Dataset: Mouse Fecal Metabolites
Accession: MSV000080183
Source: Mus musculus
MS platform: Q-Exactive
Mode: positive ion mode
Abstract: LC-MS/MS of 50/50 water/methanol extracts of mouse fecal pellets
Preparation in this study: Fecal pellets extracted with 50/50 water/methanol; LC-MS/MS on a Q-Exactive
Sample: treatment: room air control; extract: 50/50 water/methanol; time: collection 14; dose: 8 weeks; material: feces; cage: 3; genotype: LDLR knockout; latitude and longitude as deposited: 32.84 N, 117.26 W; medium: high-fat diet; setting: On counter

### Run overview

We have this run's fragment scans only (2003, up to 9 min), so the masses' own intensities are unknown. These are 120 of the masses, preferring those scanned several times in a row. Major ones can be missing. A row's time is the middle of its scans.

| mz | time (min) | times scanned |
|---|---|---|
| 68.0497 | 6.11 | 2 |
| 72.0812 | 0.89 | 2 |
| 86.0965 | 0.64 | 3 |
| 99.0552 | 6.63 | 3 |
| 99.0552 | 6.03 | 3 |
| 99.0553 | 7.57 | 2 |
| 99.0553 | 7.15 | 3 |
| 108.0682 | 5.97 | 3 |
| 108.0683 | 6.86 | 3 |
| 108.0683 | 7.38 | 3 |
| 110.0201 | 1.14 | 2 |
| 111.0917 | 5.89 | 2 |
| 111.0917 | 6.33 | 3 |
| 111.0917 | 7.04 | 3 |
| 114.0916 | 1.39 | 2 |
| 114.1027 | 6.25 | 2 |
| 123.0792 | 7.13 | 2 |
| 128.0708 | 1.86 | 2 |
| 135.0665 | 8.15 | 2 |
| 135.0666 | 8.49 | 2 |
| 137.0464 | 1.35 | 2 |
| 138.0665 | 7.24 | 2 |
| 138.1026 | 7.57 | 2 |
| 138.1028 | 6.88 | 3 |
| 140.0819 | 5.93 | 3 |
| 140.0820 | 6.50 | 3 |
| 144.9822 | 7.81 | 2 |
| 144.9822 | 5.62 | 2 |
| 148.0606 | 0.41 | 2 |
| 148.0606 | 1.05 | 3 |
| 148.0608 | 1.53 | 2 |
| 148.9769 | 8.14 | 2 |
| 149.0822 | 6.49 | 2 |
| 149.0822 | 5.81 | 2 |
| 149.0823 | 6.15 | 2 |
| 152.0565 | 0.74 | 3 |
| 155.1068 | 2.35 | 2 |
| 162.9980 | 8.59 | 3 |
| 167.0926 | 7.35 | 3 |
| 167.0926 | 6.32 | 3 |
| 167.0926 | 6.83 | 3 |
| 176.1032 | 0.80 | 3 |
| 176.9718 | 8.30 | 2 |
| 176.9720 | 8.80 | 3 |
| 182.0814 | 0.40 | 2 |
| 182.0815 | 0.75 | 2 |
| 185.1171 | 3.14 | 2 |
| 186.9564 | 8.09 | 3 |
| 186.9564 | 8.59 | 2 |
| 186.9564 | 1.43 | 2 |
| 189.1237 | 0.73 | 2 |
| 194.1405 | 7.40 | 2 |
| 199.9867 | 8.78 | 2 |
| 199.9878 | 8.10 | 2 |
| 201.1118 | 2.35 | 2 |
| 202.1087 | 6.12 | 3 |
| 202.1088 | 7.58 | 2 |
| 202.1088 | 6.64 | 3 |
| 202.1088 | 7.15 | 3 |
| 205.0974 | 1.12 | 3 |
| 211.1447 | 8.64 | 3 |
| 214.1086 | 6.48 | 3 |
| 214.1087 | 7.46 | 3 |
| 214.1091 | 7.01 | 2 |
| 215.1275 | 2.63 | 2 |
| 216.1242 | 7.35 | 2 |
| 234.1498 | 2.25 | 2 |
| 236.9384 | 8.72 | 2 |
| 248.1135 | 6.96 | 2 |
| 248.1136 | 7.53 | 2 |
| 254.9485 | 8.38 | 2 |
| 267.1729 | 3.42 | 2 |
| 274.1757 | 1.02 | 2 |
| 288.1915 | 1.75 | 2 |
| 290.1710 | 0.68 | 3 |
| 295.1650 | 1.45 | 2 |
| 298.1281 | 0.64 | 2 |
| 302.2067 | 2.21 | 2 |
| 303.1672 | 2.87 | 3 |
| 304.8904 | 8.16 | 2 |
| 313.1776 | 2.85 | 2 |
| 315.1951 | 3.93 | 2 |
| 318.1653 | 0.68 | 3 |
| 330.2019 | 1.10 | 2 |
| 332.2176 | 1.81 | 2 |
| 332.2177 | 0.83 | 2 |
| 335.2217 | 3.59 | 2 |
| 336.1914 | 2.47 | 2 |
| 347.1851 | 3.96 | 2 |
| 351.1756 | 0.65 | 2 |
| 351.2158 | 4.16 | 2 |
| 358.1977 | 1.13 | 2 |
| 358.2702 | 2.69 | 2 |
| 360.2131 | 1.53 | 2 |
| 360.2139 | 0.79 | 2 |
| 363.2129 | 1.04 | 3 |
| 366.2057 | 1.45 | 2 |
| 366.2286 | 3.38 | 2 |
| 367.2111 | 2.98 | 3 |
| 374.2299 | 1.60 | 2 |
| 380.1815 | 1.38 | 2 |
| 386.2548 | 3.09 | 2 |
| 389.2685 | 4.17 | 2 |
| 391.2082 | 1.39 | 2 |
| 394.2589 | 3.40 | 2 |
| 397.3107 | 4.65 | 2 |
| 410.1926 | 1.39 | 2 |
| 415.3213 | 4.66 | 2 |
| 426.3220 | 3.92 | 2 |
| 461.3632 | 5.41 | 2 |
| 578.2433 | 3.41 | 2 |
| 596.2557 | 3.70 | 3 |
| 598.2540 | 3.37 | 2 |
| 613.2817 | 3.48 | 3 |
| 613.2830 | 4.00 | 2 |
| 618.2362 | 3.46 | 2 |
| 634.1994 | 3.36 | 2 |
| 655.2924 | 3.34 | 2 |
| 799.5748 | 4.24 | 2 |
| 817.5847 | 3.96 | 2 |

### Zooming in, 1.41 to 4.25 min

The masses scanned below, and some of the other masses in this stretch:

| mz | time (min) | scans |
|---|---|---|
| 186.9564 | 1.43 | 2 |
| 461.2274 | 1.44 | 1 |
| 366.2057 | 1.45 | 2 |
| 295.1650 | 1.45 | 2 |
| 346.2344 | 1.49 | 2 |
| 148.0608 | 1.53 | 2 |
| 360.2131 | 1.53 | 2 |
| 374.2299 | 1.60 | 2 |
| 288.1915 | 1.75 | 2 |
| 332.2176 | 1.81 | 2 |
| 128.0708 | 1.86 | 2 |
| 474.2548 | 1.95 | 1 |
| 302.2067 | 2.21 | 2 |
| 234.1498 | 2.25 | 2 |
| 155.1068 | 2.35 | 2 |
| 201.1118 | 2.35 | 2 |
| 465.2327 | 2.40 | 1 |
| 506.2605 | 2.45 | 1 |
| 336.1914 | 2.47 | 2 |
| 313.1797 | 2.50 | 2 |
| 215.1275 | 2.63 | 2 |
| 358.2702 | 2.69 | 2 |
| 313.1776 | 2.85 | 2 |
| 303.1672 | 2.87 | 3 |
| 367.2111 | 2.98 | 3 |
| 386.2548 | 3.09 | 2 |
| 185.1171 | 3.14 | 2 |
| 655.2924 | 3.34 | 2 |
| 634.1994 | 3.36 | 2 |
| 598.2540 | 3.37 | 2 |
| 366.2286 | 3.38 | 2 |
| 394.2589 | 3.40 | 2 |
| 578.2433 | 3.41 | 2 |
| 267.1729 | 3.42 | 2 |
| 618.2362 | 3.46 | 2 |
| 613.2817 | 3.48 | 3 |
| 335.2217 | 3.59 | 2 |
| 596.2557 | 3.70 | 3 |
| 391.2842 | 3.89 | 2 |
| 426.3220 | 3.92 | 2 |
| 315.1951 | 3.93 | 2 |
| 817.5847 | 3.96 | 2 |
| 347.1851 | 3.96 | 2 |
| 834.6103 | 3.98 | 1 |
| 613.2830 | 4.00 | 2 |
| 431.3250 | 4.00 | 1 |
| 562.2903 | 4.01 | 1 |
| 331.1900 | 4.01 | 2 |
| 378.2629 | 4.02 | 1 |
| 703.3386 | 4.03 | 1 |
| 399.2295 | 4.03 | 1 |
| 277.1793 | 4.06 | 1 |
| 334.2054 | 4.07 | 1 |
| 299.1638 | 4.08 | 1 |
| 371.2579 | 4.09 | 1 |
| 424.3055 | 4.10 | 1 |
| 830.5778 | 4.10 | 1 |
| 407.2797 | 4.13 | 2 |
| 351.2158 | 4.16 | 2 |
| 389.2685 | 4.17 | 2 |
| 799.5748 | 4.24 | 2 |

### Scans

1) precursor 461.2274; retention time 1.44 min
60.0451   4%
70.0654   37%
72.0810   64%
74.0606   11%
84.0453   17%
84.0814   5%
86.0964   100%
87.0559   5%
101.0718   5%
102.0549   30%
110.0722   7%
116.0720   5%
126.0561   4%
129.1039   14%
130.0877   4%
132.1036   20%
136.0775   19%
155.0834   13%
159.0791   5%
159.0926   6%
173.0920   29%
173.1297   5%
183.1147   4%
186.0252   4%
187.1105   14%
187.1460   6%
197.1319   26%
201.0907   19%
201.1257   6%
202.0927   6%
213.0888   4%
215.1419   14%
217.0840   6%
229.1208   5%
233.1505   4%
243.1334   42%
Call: Ion C19H33N4O9+, likely [M+H]+ of C19H32N4O9; structure open. Confidence 0.90. Class: Polypeptides.
Fragment ions: 60.0451 C2H6NO+; 70.0654 C4H8N+; 72.0810 C4H10N+; 74.0606 C3H8NO+; 84.0453 C4H6NO+; 84.0814 C5H10N+; 86.0964 C5H12N+; 87.0559 C3H7N2O+; 101.0718 C4H9N2O+; 102.0549 C4H8NO2+; 110.0722 C5H8N3+; 126.0561 C6H8NO2+; 159.0926 C10H11N2+; 173.0920 C7H13N2O3+; 173.1297 C8H17N2O2+; 197.1319 C15H17+; 201.0907 C13H13O2+; 233.1505 C10H21N2O4+; 243.1334 C11H19N2O4+

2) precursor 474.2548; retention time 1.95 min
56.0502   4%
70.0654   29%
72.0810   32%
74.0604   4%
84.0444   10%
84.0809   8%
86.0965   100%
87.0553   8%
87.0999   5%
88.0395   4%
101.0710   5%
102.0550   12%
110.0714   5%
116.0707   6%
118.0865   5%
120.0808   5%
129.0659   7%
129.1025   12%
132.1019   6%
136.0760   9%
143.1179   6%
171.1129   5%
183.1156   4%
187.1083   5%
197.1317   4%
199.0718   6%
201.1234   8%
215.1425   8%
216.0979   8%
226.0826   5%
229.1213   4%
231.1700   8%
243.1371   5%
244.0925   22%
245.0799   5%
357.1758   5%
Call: Ion C20H36N5O8+, likely [M+H]+ of C20H35N5O8; structure open. Confidence 0.97.
Fragment ions: 56.0502 C3H6N+; 70.0654 C4H8N+; 72.0810 C4H10N+; 74.0604 C3H8NO+; 84.0444 C4H6NO+; 84.0809 C5H10N+; 86.0965 C5H12N+; 87.0553 C3H7N2O+; 88.0395 C3H6NO2+; 101.0710 C4H9N2O+; 102.0550 C4H8NO2+; 110.0714 C5H8N3+; 116.0707 C5H10NO2+; 118.0865 C5H12NO2+; 120.0808 C8H10N+; 129.0659 C5H9N2O2+; 129.1025 C6H13N2O+; 132.1019 C6H14NO2+; 136.0760 C8H10NO+; 143.1179 C7H15N2O+; 171.1129 C8H15N2O2+; 183.1156 C14H15+; 187.1083 C8H15N2O3+; 197.1317 C15H17+; 199.0718 C8H11N2O4+; 201.1234 C9H17N2O3+; 215.1425 C15H19O+; 216.0979 C8H14N3O4+; 226.0826 C9H12N3O4+; 229.1213 C15H17O2+; 231.1700 C11H23N2O3+; 243.1371 C16H19O2+; 244.0925 C9H14N3O5+; 245.0799 C14H13O4+; 357.1758 C15H25N4O6+

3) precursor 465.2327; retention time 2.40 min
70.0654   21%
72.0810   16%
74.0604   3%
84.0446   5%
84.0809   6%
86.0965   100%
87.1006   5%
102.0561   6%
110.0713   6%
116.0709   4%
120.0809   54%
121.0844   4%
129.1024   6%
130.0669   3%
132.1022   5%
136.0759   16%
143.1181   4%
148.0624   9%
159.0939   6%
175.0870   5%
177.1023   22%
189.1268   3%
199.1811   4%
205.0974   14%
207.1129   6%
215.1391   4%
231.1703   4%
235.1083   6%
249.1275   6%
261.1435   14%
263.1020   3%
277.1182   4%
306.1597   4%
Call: Ion C22H33N4O7+, likely [M+H]+ of C22H32N4O7; structure open. Confidence 0.94.
Fragment ions: 70.0654 C4H8N+; 72.0810 C4H10N+; 84.0446 C4H6NO+; 84.0809 C5H10N+; 86.0965 C5H12N+; 102.0561 C4H8NO2+; 110.0713 C5H8N3+; 120.0809 C8H10N+; 129.1024 C6H13N2O+; 132.1022 C6H14NO2+; 136.0759 C8H10NO+; 143.1181 C7H15N2O+; 175.0870 C10H11N2O+; 177.1023 C10H13N2O+; 205.0974 C11H13N2O2+; 207.1129 C11H15N2O2+; 235.1083 C12H15N2O3+; 249.1275 C18H17O+; 261.1435 C11H21N2O5+; 277.1182 C14H17N2O4+
Candidates for C22H32N4O7 [M+H]+, with the chance of each: CC(C)CC(NC(=O)C(Cc1ccccc1)NC(=O)CN)C(=O)NC(CCC(=O)O)C(=O)O (in silico), p=13%; none of these, p=87%

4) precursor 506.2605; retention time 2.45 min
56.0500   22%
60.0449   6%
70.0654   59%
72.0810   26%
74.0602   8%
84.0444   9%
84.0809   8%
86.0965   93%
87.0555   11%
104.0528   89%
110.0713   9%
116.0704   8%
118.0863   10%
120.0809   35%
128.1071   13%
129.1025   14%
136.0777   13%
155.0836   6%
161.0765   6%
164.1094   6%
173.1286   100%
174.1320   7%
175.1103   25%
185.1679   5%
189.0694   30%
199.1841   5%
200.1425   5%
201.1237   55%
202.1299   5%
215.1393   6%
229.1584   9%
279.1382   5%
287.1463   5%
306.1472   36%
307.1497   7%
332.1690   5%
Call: The ion is C24H36N5O7+. Another ion of the same compound would help confirm this. Confidence 0.91.
Fragment ions: 56.0500 C3H6N+; 60.0449 C2H6NO+; 70.0654 C4H8N+; 72.0810 C4H10N+; 74.0602 C3H8NO+; 84.0444 C4H6NO+; 84.0809 C5H10N+; 86.0965 C5H12N+; 87.0555 C3H7N2O+; 110.0713 C5H8N3+; 116.0704 C5H10NO2+; 118.0863 C5H12NO2+; 120.0809 C8H10N+; 128.1071 C7H14NO+; 129.1025 C6H13N2O+; 173.1286 C8H17N2O2+; 175.1103 C10H13N3+•; 189.0694 C15H9+; 200.1425 C14H18N+; 201.1237 C9H17N2O3+; 215.1393 C10H19N2O3+; 229.1584 C16H21O+; 279.1382 C19H19O2+

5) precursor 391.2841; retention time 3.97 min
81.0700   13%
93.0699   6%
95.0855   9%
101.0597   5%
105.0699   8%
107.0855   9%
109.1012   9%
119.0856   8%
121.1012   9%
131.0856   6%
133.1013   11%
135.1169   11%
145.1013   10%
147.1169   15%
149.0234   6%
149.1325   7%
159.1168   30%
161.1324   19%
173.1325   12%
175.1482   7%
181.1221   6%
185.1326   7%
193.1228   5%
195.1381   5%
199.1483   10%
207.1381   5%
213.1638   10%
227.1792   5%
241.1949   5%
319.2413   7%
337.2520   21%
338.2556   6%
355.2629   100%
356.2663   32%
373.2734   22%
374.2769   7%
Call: Likely cholic acid, CC(CCC(=O)O)C1CCC2C3C(O)CC4CC(O)CCC4(C)C3CC(O)C12C or a close isomer (C24H40O5, [M+H-H2O]+). Confidence 0.74. Class: Steroids and steroid derivatives.
Fragment ions: 81.0700 C6H9+; 93.0699 C7H9+; 95.0855 C7H11+; 101.0597 C5H9O2+; 105.0699 C8H9+; 107.0855 C8H11+; 109.1012 C8H13+; 119.0856 C9H11+; 121.1012 C9H13+; 131.0856 C10H11+; 133.1013 C10H13+; 135.1169 C10H15+; 145.1013 C11H13+; 147.1169 C11H15+; 149.0234 C8H5O3+; 149.1325 C11H17+; 159.1168 C12H15+; 161.1324 C12H17+; 173.1325 C13H17+; 175.1482 C13H19+; 181.1221 C11H17O2+; 185.1326 C14H17+; 193.1228 C12H17O2+; 195.1381 C12H19O2+; 199.1483 C15H19+; 207.1381 C13H19O2+; 213.1638 C16H21+; 227.1792 C17H23+; 241.1949 C18H25+; 319.2413 C24H31+; 337.2520 C24H33O+ (loss of 3 H2O); 355.2629 C24H35O2+ (loss of 2 H2O); 373.2734 C24H37O3+ (loss of H2O)
Candidates, with the chance of each: cholic acid, CC(CCC(=O)O)C1CCC2C3C(O)CC4CC(O)CCC4(C)C3CC(O)C12C as [M+H-H2O]+, p=35%; CC(CCC(=O)O)C1CCC2C3CCC4CC(O)CCC4(C)C34OC4CC12C as [M+H]+, p=4%; 3beta-Hydroxy-11-oxo-5beta-cholan-24-oic Acid, CC(CCC(=O)O)C1CCC2C3CCC4CC(O)CCC4(C)C3C(=O)CC12C as [M+H]+, p=4%; CC(CCC(=O)O)C1CCC2C3C(O)CC4CC(O)CCC4(C)C3C(O)CC12C as [M+H-H2O]+, p=4%; 3alpha,12alpha,15alpha-Trihydroxy-5beta-cholan-24-oic Acid, CC(CCC(=O)O)C1CC(O)C2C3CCC4CC(O)CCC4(C)C3CC(O)C12C as [M+H-H2O]+, p=4%; none of these, p=49%

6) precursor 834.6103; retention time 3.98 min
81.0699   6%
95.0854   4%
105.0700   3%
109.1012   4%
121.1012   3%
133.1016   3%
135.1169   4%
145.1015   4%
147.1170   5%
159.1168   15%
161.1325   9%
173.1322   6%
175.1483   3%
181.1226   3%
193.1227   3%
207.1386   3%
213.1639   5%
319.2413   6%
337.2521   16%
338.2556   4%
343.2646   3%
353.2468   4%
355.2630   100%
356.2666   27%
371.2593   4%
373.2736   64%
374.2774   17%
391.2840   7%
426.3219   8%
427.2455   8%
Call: Tentative composition C48H84NO10+. Confidence 0.62.
Fragment ions: 81.0699 C6H9+; 95.0854 C7H11+; 145.1015 C11H13+; 147.1170 C11H15+; 159.1168 C12H15+; 161.1325 C12H17+; 173.1322 C13H17+; 213.1639 C16H21+; 319.2413 C24H31+; 337.2521 C24H33O+; 355.2630 C24H35O2+; 373.2736 C24H37O3+; 391.2840 C24H39O4+; 426.3219 C24H44NO5+

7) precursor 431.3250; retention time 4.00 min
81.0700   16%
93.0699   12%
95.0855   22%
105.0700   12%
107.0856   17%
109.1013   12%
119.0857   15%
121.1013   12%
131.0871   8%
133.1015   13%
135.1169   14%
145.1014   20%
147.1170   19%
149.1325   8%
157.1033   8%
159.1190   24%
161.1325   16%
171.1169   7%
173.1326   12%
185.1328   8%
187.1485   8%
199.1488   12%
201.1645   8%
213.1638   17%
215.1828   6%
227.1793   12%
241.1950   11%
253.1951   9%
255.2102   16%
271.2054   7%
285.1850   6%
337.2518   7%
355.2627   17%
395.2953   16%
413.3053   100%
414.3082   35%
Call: Tentative composition C26H43N2O3+. Another ion of the same compound would help confirm this. Confidence 0.80.
Fragment ions: 81.0700 C6H9+; 93.0699 C7H9+; 95.0855 C7H11+; 105.0700 C8H9+; 107.0856 C8H11+; 109.1013 C8H13+; 119.0857 C9H11+; 121.1013 C9H13+; 133.1015 C10H13+; 135.1169 C10H15+; 145.1014 C11H13+; 147.1170 C11H15+; 149.1325 C11H17+; 161.1325 C12H17+; 171.1169 C13H15+; 173.1326 C13H17+; 185.1328 C14H17+; 187.1485 C14H19+; 199.1488 C15H19+; 201.1645 C15H21+; 213.1638 C16H21+; 227.1793 C17H23+; 241.1950 C18H25+; 253.1951 C19H25+; 255.2102 C19H27+; 271.2054 C19H27O+; 285.1850 C19H25O2+; 337.2518 C24H33O+; 355.2627 C24H35O2+ (loss of C2H8N2O)

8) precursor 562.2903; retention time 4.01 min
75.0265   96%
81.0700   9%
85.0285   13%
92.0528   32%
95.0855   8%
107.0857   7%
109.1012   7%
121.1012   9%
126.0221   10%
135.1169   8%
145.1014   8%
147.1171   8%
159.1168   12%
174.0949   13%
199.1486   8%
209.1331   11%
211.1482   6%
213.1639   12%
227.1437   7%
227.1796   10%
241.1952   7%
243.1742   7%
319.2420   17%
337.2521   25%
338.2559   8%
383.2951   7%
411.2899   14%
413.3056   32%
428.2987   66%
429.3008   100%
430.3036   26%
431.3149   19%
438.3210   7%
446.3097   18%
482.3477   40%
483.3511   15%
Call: Tentative composition C27H48NO7S2+. A better scan would help confirm this. Confidence 0.63.
Fragment ions: 75.0265 C3H7S+; 81.0700 C6H9+; 85.0285 C4H5O2+; 92.0528 C3H10NS+; 95.0855 C7H11+; 107.0857 C8H11+; 109.1012 C8H13+; 121.1012 C9H13+; 126.0221 C2H8NO3S+; 135.1169 C10H15+; 145.1014 C11H13+; 147.1171 C11H15+; 159.1168 C12H15+; 174.0949 C8H16NOS+; 199.1486 C15H19+; 209.1331 C16H17+; 211.1482 C16H19+; 213.1639 C16H21+; 227.1437 C16H19O+; 227.1796 C17H23+; 241.1952 C18H25+; 243.1742 C17H23O+; 319.2420 C24H31+; 337.2521 C24H33O+; 411.2899 C24H43O3S+; 413.3056 C24H45O3S+; 429.3008 C24H45O4S+; 482.3477 C27H48NO6+ (loss of OS2)

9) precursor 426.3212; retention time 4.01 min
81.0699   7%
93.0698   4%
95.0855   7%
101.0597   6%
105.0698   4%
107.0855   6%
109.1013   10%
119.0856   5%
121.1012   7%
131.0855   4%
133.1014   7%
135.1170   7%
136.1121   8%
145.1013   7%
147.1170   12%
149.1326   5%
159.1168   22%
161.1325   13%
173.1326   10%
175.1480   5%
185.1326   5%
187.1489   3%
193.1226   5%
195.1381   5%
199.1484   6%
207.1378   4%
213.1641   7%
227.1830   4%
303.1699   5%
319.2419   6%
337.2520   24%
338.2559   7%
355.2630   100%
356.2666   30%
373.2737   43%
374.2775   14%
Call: Tentative: cholic acid (C24H40O5, [M+NH4]+), CC(CCC(=O)O)C1CCC2C3C(O)CC4CC(O)CCC4(C)C3CC(O)C12C, or a close isomer.
Fragment ions: 81.0699 C6H9+; 93.0698 C7H9+; 95.0855 C7H11+; 101.0597 C5H9O2+; 105.0698 C8H9+; 107.0855 C8H11+; 119.0856 C9H11+; 121.1012 C9H13+; 131.0855 C10H11+; 133.1014 C10H13+; 135.1170 C10H15+; 145.1013 C11H13+; 147.1170 C11H15+; 159.1168 C12H15+; 161.1325 C12H17+; 173.1326 C13H17+; 185.1326 C14H17+; 199.1484 C15H19+; 213.1641 C16H21+; 337.2520 C24H33O+; 355.2630 C24H35O2+; 373.2737 C24H37O3+ (loss of 2 H2O + NH3)

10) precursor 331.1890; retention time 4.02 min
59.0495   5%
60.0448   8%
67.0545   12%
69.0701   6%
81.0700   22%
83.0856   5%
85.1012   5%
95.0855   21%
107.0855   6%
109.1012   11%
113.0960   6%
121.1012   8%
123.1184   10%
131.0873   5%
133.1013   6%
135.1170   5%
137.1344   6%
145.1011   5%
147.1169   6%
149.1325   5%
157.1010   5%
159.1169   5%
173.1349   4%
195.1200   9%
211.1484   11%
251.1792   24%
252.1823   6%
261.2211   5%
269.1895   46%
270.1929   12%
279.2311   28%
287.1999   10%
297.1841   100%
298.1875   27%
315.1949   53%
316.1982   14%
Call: The ion is C20H27O4+.

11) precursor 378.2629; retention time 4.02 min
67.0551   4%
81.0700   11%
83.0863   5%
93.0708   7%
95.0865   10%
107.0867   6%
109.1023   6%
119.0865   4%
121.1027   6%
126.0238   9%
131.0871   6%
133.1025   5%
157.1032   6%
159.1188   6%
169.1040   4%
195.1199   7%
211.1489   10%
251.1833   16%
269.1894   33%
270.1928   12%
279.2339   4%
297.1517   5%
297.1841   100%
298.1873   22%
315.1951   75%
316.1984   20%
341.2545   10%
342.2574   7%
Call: Ion C22H36NO4+, likely [M+NH4]+ of C22H32O4; structure open. Confidence 0.88.
Fragment ions: 67.0551 C5H7+; 81.0700 C6H9+; 83.0863 C6H11+; 93.0708 C7H9+; 95.0865 C7H11+; 107.0867 C8H11+; 109.1023 C8H13+; 119.0865 C9H11+; 269.1894 C19H25O+; 297.1841 C20H25O2+; 315.1951 C20H27O3+

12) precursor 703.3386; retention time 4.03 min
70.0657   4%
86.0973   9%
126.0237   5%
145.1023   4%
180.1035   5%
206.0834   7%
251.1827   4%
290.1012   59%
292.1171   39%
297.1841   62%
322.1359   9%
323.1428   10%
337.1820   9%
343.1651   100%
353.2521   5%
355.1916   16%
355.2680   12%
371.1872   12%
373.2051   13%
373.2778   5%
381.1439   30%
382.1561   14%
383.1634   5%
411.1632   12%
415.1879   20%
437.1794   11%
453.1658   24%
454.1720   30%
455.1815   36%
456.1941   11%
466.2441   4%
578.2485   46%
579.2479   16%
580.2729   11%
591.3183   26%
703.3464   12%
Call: Ion C38H47N4O9+, likely [M+H]+ of C38H46N4O9; structure open. Confidence 0.74.
Fragment ions: 86.0973 C5H12N+; 290.1012 C15H16NO5+; 292.1171 C15H18NO5+; 297.1841 C20H25O2+; 343.1651 C19H23N2O4+; 355.2680 C18H35N4O3+; 381.1439 C21H21N2O5+; 382.1561 C24H20N3O2+; 383.1634 C26H23O3+; 411.1632 C20H27O9+; 453.1658 C24H25N2O7+; 455.1815 C24H27N2O7+; 456.1941 C27H26N3O4+; 578.2485 C31H36N3O8+; 580.2729 C36H38NO6+; 591.3183 C33H43N4O6+

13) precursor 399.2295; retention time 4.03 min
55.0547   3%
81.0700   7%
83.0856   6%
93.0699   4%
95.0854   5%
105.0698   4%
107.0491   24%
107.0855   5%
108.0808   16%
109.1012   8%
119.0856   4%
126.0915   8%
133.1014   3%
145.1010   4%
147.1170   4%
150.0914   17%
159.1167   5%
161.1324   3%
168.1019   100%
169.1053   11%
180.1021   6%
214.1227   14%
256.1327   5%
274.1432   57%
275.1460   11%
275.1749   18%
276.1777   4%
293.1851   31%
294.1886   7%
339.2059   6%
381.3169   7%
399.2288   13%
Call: Ion C23H31N2O4+, likely [M+H]+ of C23H30N2O4; structure open. Confidence 0.82.
Fragment ions: 81.0700 C6H9+; 83.0856 C6H11+; 95.0854 C7H11+; 107.0491 C7H7O+; 107.0855 C8H11+; 108.0808 C7H10N+; 109.1012 C8H13+; 126.0915 C7H12NO+; 150.0914 C9H12NO+; 159.1167 C12H15+; 168.1019 C9H14NO2+; 180.1021 C10H14NO2+; 214.1227 C14H16NO+; 256.1327 C16H18NO2+; 274.1432 C16H20NO3+; 275.1749 C16H23N2O2+; 293.1851 C16H25N2O3+; 339.2059 C21H27N2O2+ (loss of C2H4O2); 399.2288 precursor

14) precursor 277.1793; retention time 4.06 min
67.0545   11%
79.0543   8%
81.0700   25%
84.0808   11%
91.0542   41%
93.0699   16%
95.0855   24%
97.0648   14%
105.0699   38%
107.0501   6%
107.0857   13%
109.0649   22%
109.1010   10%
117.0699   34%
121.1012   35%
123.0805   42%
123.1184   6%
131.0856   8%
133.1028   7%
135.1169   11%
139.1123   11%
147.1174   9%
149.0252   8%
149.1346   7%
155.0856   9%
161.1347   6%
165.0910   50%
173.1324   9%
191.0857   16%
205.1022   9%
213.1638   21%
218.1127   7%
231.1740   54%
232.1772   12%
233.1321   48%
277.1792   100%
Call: Mass differences fit CH2O2 to 231.1740, CH2O2 + H2O to 213.1638. Small ions: 173.1324 C13H17+, 147.1174 C11H15+, 135.1169 C10H15+, 131.0856 C10H11+, 121.1012 C9H13+, 117.0699 C9H9+, 109.1010 C8H13+, 107.0857 C8H11+, 107.0501 C7H7O+, 105.0699 C8H9+, 95.0855 C7H11+, 93.0699 C7H9+, 91.0542 C7H7+, 84.0808 C5H10N+, 81.0700 C6H9+, 79.0543 C6H7+, 67.0545 C5H7+. Possible markers: 91.0542 (benzyl or tropylium), 84.0808 (lysine or pipecolate immonium). Formula: undetermined. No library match.

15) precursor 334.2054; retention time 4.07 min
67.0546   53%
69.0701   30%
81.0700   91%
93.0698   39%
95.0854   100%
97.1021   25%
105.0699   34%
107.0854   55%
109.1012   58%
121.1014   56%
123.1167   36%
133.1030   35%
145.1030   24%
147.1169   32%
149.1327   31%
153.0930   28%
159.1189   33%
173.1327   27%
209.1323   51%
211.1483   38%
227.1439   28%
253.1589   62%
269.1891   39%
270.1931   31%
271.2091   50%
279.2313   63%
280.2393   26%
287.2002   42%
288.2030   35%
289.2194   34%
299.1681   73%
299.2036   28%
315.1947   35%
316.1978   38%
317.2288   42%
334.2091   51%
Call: Mass differences fit H2O + NH3 to 299.1681. Small ions: 173.1327 C13H17+, 149.1327 C11H17+, 147.1169 C11H15+, 123.1167 C9H15+, 121.1014 C9H13+, 109.1012 C8H13+, 107.0854 C8H11+, 105.0699 C8H9+, 97.1021 C7H13+, 95.0854 C7H11+, 93.0698 C7H9+, 81.0700 C6H9+, 69.0701 C5H9+, 67.0546 C5H7+. Formula: undetermined. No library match.

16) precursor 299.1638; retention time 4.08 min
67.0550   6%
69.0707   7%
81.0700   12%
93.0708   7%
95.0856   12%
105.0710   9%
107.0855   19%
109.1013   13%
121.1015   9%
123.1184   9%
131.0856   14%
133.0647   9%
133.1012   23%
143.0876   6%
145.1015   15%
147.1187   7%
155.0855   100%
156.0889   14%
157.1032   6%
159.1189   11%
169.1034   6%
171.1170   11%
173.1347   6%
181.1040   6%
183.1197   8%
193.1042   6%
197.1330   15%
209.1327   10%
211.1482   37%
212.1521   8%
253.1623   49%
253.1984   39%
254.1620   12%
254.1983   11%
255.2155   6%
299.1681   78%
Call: Small ions: 171.1170 C13H15+, 155.0855 C12H11+, 145.1015 C11H13+, 133.1012 C10H13+, 131.0856 C10H11+, 121.1015 C9H13+, 109.1013 C8H13+, 107.0855 C8H11+, 105.0710 C8H9+, 95.0856 C7H11+, 93.0708 C7H9+, 81.0700 C6H9+, 69.0707 C5H9+, 67.0550 C5H7+. Formula: undetermined. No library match.

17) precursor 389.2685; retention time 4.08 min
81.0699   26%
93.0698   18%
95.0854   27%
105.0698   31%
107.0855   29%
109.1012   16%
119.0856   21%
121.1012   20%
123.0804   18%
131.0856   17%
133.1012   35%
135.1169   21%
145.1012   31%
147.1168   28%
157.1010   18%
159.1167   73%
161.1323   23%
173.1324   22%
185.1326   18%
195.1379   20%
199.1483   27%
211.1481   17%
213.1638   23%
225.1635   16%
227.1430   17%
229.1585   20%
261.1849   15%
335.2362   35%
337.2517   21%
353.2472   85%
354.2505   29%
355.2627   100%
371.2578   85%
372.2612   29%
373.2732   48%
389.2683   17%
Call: The ion is C24H37O4+. Possibly formed in the source. Confidence 1.00.
Fragment ions: 81.0699 C6H9+; 93.0698 C7H9+; 95.0854 C7H11+; 105.0698 C8H9+; 107.0855 C8H11+; 109.1012 C8H13+; 119.0856 C9H11+; 121.1012 C9H13+; 123.0804 C8H11O+; 131.0856 C10H11+; 133.1012 C10H13+; 135.1169 C10H15+; 145.1012 C11H13+; 147.1168 C11H15+; 157.1010 C12H13+; 159.1167 C12H15+; 161.1323 C12H17+; 173.1324 C13H17+; 185.1326 C14H17+; 195.1379 C12H19O2+; 199.1483 C15H19+; 211.1481 C16H19+; 213.1638 C16H21+; 225.1635 C17H21+; 227.1430 C16H19O+; 229.1585 C16H21O+; 261.1849 C17H25O2+; 335.2362 C24H31O+ (loss of 3 H2O); 353.2472 C24H33O2+ (loss of 2 H2O); 371.2578 C24H35O3+ (loss of H2O); 389.2683 precursor

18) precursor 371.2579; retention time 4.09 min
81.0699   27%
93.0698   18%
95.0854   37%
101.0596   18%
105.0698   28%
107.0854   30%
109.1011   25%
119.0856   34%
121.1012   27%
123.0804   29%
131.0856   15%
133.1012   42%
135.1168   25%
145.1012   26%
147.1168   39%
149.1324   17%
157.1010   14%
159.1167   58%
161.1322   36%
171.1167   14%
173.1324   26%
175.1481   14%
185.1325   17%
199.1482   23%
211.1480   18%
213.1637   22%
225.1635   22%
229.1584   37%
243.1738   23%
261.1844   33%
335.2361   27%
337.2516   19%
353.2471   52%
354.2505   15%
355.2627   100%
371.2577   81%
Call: The ion is C24H35O3+. Possibly formed in the source. Confidence 1.00.
Fragment ions: 81.0699 C6H9+; 93.0698 C7H9+; 95.0854 C7H11+; 101.0596 C5H9O2+; 105.0698 C8H9+; 107.0854 C8H11+; 109.1011 C8H13+; 119.0856 C9H11+; 121.1012 C9H13+; 123.0804 C8H11O+; 131.0856 C10H11+; 133.1012 C10H13+; 135.1168 C10H15+; 145.1012 C11H13+; 147.1168 C11H15+; 149.1324 C11H17+; 157.1010 C12H13+; 159.1167 C12H15+; 161.1322 C12H17+; 171.1167 C13H15+; 173.1324 C13H17+; 175.1481 C13H19+; 185.1325 C14H17+; 199.1482 C15H19+; 211.1480 C16H19+; 213.1637 C16H21+; 225.1635 C17H21+; 229.1584 C16H21O+; 243.1738 C17H23O+; 261.1844 C17H25O2+; 335.2361 C24H31O+ (loss of 2 H2O); 353.2471 C24H33O2+ (loss of H2O); 371.2577 precursor

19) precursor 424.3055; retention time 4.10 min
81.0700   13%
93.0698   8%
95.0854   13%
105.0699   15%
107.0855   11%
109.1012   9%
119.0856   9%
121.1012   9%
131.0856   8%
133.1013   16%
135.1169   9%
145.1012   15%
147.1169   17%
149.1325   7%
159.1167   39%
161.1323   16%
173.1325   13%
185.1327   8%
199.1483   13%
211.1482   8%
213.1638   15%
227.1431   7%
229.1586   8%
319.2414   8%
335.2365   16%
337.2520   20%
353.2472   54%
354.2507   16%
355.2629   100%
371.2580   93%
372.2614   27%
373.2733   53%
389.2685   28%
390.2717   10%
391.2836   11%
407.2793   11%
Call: The ion is C24H42NO5+. Confidence 0.98. Class: Steroids and steroid derivatives.
Fragment ions: 81.0700 C6H9+; 93.0698 C7H9+; 95.0854 C7H11+; 105.0699 C8H9+; 107.0855 C8H11+; 109.1012 C8H13+; 119.0856 C9H11+; 121.1012 C9H13+; 131.0856 C10H11+; 133.1013 C10H13+; 135.1169 C10H15+; 145.1012 C11H13+; 147.1169 C11H15+; 149.1325 C11H17+; 159.1167 C12H15+; 161.1323 C12H17+; 173.1325 C13H17+; 185.1327 C14H17+; 199.1483 C15H19+; 211.1482 C16H19+; 213.1638 C16H21+; 227.1431 C16H19O+; 229.1586 C16H21O+; 335.2365 C24H31O+; 353.2472 C24H33O2+; 371.2580 C24H35O3+ (loss of 2 H2O + NH3); 389.2685 C24H37O4+ (loss of H2O + NH3); 407.2793 C24H39O5+ (loss of NH3)

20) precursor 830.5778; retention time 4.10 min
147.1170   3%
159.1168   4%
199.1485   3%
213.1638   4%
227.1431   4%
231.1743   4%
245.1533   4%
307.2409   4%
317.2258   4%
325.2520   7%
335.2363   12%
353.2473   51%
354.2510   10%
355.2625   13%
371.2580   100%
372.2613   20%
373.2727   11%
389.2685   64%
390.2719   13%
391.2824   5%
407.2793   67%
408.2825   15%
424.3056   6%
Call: Likely 3-Dehydrocholic acid, CC(CCC(=O)O)C1CCC2C3C(O)CC4CC(=O)CCC4(C)C3CC(O)C12C or a close isomer (C24H38O5, [2M+NH4]+). Another ion of the same compound would help confirm this. Confidence 0.77.
Fragment ions: 213.1638 C16H21+; 231.1743 C16H23O+; 245.1533 C16H21O2+; 325.2520 C23H33O+; 335.2363 C24H31O+; 353.2473 C24H33O2+; 355.2625 C24H35O2+; 371.2580 C24H35O3+; 373.2727 C24H37O3+; 389.2685 C24H37O4+; 391.2824 C24H39O4+; 407.2793 C24H39O5+; 424.3056 C24H42NO5+

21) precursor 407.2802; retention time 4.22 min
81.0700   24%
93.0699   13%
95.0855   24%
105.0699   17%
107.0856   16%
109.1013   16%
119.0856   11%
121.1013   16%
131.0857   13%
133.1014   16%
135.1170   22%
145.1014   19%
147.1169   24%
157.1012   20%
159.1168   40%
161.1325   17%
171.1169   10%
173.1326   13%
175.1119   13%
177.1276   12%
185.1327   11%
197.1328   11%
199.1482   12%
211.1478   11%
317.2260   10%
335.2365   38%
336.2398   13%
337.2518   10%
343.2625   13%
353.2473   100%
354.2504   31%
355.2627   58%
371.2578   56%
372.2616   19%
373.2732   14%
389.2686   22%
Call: Elutes with scan 20, and together they fit one molecule, C24H38O5, as [2M+NH4]+ there and [M+H]+ here. Going by this scan only: [M+H]+ of C24H38O5; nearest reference C(=O)(O)CCC(C)C1CCC2C3C(=O)C(O)C4CC(O)CCC4(C)C3CCC12C, or a close isomer.
Fragment ions: 81.0700 C6H9+; 93.0699 C7H9+; 95.0855 C7H11+; 105.0699 C8H9+; 107.0856 C8H11+; 109.1013 C8H13+; 119.0856 C9H11+; 121.1013 C9H13+; 131.0857 C10H11+; 133.1014 C10H13+; 135.1170 C10H15+; 145.1014 C11H13+; 147.1169 C11H15+; 157.1012 C12H13+; 159.1168 C12H15+; 161.1325 C12H17+; 171.1169 C13H15+; 173.1326 C13H17+; 175.1119 C12H15O+; 177.1276 C12H17O+; 185.1327 C14H17+; 197.1328 C15H17+; 199.1482 C15H19+; 211.1478 C16H19+; 317.2260 C24H29+; 335.2365 C24H31O+; 343.2625 C23H35O2+ (loss of CH2O2 + H2O); 353.2473 C24H33O2+ (loss of 3 H2O); 371.2578 C24H35O3+ (loss of 2 H2O); 389.2686 C24H37O4+ (loss of H2O)

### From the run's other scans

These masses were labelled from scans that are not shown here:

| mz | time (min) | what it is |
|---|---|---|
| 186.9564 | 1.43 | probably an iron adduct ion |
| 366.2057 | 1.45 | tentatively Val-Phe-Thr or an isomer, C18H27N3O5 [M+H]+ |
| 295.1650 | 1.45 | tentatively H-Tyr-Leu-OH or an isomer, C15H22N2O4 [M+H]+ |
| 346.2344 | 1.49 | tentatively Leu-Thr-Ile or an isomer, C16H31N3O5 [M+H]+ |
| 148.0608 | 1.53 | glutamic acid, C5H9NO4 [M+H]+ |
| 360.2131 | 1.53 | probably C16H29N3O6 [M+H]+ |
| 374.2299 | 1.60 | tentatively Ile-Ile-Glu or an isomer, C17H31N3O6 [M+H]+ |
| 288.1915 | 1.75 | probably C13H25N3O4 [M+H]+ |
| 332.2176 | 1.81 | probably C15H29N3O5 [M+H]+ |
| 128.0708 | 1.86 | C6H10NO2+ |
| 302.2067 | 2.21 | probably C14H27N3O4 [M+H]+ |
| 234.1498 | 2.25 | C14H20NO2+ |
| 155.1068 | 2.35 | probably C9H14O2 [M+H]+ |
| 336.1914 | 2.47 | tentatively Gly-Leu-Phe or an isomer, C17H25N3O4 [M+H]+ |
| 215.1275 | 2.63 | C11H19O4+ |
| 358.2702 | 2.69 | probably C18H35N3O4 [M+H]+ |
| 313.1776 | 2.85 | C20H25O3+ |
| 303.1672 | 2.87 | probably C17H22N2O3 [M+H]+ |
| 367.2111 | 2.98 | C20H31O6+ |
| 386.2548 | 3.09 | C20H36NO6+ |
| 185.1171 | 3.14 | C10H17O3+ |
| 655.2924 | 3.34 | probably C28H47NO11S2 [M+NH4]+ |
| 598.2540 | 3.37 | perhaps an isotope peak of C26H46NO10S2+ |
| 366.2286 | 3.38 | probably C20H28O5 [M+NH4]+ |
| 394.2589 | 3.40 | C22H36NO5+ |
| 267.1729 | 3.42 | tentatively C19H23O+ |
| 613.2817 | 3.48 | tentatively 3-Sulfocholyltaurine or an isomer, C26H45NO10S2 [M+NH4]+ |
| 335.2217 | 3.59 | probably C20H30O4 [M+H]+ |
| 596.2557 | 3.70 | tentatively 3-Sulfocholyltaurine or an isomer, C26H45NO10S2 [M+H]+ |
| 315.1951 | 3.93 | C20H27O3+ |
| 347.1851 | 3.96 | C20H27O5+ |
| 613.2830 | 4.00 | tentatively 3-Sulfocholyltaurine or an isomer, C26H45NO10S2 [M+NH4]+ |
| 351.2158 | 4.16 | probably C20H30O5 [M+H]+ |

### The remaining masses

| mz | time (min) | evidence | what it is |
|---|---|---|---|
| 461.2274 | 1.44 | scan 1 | probably C19H32N4O9 [M+H]+ |
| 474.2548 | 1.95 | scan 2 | probably C20H35N5O8 [M+H]+ |
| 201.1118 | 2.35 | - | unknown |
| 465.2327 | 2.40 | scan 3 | probably C22H32N4O7 [M+H]+ |
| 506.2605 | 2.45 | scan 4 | probably C24H36N5O7+ |
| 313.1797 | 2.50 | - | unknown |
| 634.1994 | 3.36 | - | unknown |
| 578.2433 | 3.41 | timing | probably [M+H-H2O]+ of the molecule that gives 613.2817 (tentatively 3-Sulfocholyltaurine or an isomer) |
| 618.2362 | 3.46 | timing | probably [M+Na]+ of the molecule that gives 613.2817 (tentatively 3-Sulfocholyltaurine or an isomer) |
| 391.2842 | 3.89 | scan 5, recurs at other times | likely cholic acid or an isomer, C24H40O5 [M+H-H2O]+ (perhaps background, or a peak's tail) |
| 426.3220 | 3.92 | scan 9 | tentatively cholic acid or an isomer, C24H40O5 [M+NH4]+ |
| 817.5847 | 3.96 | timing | probably [2M+H]+ of the molecule that gives 426.3220 (tentatively cholic acid or an isomer) |
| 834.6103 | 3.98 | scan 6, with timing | probably [2M+NH4]+ of the molecule that gives 426.3220 (tentatively cholic acid or an isomer) |
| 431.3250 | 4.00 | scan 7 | tentatively C26H43N2O3+ |
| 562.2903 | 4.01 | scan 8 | tentatively C27H48NO7S2+ |
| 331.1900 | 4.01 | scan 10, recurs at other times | probably C20H27O4+ (perhaps background, or a peak's tail) |
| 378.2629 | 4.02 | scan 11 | probably C22H32O4 [M+NH4]+ |
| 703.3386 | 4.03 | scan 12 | probably C38H46N4O9 [M+H]+ |
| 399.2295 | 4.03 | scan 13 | probably C23H30N2O4 [M+H]+ |
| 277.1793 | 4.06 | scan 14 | unknown |
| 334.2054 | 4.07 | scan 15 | unknown |
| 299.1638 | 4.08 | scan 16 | unknown |
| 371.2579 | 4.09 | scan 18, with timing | probably [M+H-2H2O]+ of the molecule that gives 830.5778 (likely 3-Dehydrocholic acid or an isomer) |
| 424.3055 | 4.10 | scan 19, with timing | probably [M+NH4]+ of the molecule that gives 830.5778 (likely 3-Dehydrocholic acid or an isomer) |
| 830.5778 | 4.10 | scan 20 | likely 3-Dehydrocholic acid or an isomer, C24H38O5 [2M+NH4]+ |
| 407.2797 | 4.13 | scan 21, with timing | tentatively CC(CCC(=O)O)C1CCC2C3C(=O)C(O)C4CC(O)CCC4(C)C3CCC12C or an isomer, C24H38O5 [M+H]+, though it may just be [M+H]+ of the molecule that gives 830.5778 (likely 3-Dehydrocholic acid or an isomer) |
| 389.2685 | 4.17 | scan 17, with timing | probably [M+H-H2O]+ of the molecule that gives 830.5778 (likely 3-Dehydrocholic acid or an isomer) |
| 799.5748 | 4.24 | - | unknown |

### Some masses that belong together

- At 3.48 min, 3 masses probably come from one molecule, tentatively 3-Sulfocholyltaurine or an isomer (C26H45NO10S2): 613.2817 [M+NH4]+, 618.2362 [M+Na]+ and 578.2433 [M+H-H2O]+.
- At 3.92 min, 3 masses probably come from one molecule, tentatively cholic acid or an isomer (C24H40O5): 426.3220 [M+NH4]+, 817.5847 [2M+H]+ and 834.6103 [2M+NH4]+.
- At 4.10 min, 4 masses probably come from one molecule, likely 3-Dehydrocholic acid or an isomer (C24H38O5): 830.5778 [2M+NH4]+, 424.3055 [M+NH4]+, 389.2685 [M+H-H2O]+ and 371.2579 [M+H-2H2O]+.